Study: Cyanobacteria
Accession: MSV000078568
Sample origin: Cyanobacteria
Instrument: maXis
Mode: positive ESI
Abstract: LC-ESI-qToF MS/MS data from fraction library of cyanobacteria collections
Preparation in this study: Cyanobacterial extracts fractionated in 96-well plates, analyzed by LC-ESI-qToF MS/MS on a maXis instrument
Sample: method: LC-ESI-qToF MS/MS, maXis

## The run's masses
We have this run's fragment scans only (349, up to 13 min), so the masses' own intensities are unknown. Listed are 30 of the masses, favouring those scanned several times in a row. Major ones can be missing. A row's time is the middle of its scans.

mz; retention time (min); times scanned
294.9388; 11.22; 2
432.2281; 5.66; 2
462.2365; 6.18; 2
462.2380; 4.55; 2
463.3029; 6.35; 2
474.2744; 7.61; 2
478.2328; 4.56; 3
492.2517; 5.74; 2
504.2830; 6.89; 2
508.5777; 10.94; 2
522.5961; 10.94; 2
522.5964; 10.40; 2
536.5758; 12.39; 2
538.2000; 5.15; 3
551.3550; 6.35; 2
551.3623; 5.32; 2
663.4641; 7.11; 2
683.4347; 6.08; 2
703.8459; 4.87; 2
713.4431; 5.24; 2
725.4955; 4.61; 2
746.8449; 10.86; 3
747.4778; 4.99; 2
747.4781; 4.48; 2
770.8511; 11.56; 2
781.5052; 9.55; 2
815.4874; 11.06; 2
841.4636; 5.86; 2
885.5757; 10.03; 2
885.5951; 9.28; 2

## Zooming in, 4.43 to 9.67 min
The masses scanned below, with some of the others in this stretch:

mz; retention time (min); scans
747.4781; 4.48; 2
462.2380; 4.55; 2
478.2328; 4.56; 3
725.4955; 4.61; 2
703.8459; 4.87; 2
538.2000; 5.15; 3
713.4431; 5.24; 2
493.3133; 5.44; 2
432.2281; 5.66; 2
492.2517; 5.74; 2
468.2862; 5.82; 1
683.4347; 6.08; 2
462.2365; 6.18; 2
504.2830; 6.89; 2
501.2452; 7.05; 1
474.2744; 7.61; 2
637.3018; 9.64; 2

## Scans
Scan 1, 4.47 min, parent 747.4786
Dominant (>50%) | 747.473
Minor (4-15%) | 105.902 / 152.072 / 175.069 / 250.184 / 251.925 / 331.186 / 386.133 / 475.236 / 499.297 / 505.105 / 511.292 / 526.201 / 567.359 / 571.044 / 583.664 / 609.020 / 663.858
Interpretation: Best ion formula, uncertain: C40H64N6NaO6+. Another ion of the same compound would help confirm this.

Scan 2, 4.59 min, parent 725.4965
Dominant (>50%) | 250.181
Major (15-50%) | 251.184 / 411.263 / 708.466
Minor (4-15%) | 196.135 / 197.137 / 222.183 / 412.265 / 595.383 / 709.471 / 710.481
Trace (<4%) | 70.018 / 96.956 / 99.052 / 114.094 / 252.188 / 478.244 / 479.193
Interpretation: Best ion formula, uncertain: C40H65N6O6+. (p = 0.58).
Annotated peaks:
- m/z 196.135 C11H18NO2+
- m/z 250.181 C15H24NO2+
- m/z 708.466 C40H62N5O6+ loss of NH3
- m/z 709.471 C39H61N6O6+ loss of CH4
Ranked candidates for C40H64N6O6 [M+H]+:
- Almiramide B, C#CCCCCC(C)C(=O)N(C)C(C(=O)N(C)C(C(=O)NC(C(=O)N(C)C(C)C(=O)N(C)C(Cc1ccccc1)C(N)=O)C(C)C)C(C)C)C(C)C 0.38
- other 0.62

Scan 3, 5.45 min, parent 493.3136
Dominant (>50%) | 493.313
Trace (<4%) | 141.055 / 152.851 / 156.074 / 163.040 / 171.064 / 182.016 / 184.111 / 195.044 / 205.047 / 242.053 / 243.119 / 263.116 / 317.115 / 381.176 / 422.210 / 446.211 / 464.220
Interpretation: Best ion formula, uncertain: C26H46NaO7+. Another ion of the same compound would help confirm this.

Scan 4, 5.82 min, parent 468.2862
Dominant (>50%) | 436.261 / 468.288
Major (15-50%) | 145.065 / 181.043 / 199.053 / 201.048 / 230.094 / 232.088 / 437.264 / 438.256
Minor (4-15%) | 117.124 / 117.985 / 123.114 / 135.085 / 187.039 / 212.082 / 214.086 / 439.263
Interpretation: Best ion formula, uncertain: C26H43ClNO4+. (p = 0.58).
Annotated peaks:
- m/z 145.065 C10H9O+
- m/z 181.043 C10H10ClO+
- m/z 187.039 C11H7O3+
- m/z 201.048 C13H10Cl+
- m/z 212.082 C11H15ClNO+
- m/z 232.088 C14H15ClN+
- m/z 436.261 C25H39ClNO3+ loss of CH4O
- m/z 468.288 C26H43ClNO4+ (precursor)
Ranked candidates for C26H42ClNO4 [M+H]+:
- Malyngamide L, CCCCCCCC(CC=CCCC(=O)N(C)CC(=CCl)C1=CCC(O)C(C)C1=O)OC 0.29
- CCCCCCCC(CC=CCCC(=O)N(C)CC(=CCl)C1=CCC(C)C(O)C1=O)OC 0.08
- other 0.63

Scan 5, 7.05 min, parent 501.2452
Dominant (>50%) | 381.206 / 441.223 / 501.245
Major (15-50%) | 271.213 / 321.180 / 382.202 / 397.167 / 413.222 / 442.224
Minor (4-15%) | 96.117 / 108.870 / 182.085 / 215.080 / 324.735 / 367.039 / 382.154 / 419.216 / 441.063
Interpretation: Best ion formula, uncertain: C26H38NaO8+.

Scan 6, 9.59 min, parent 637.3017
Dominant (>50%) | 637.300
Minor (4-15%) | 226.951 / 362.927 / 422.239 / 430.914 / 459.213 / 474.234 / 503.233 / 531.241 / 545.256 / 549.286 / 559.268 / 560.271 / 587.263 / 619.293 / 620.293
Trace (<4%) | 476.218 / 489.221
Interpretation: Best ion formula, uncertain: C37H41N4O6+. (p = 0.60).
Annotated peaks:
- m/z 474.234 C28H32N3O4+
- m/z 531.241 C33H31N4O3+
- m/z 545.256 C34H33N4O3+ loss of C3H8O3
- m/z 549.286 C34H37N4O3+ loss of C3H4O3
- m/z 559.268 C35H35N4O3+ loss of C2H6O3
- m/z 560.271 C32H38N3O6+ loss of C5H3N
- m/z 587.263 C36H35N4O4+
- m/z 619.293 C37H39N4O5+ loss of H2O
- m/z 637.300 C37H41N4O6+ (precursor)
Ranked candidates for C37H40N4O6 [M+H]+:
- C=CC12C=C(C)C(O)(C=C3N=C(C=C4N=C(C=c5cc(C)c([nH]5)=C1)C(C)=C4C(=CCC=O)CC(=O)OC)C(CCC(=O)OC)=C3C)N2 0.19
- C=CC12C=C(C=CCC=O)C(O)(C=C3N=C(C=C4N=C(C=c5cc(C)c([nH]5)=C1)C(C)=C4CCC(=O)OC)C(CCC(=O)OC)=C3C)N2 0.05
- other 0.76

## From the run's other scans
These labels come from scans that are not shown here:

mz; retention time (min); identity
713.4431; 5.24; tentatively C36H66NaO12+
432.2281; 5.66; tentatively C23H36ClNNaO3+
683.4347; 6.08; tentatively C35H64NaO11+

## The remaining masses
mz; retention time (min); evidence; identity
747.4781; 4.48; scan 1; tentatively C40H64N6NaO6+
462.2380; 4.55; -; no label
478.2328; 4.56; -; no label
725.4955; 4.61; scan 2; tentatively C40H65N6O6+
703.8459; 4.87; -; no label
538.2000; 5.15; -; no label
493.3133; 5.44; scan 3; tentatively C26H46NaO7+
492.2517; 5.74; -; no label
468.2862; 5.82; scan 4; tentatively C26H43ClNO4+
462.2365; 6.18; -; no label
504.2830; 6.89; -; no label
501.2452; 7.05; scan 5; tentatively C26H38NaO8+
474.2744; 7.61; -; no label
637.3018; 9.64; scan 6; tentatively C37H41N4O6+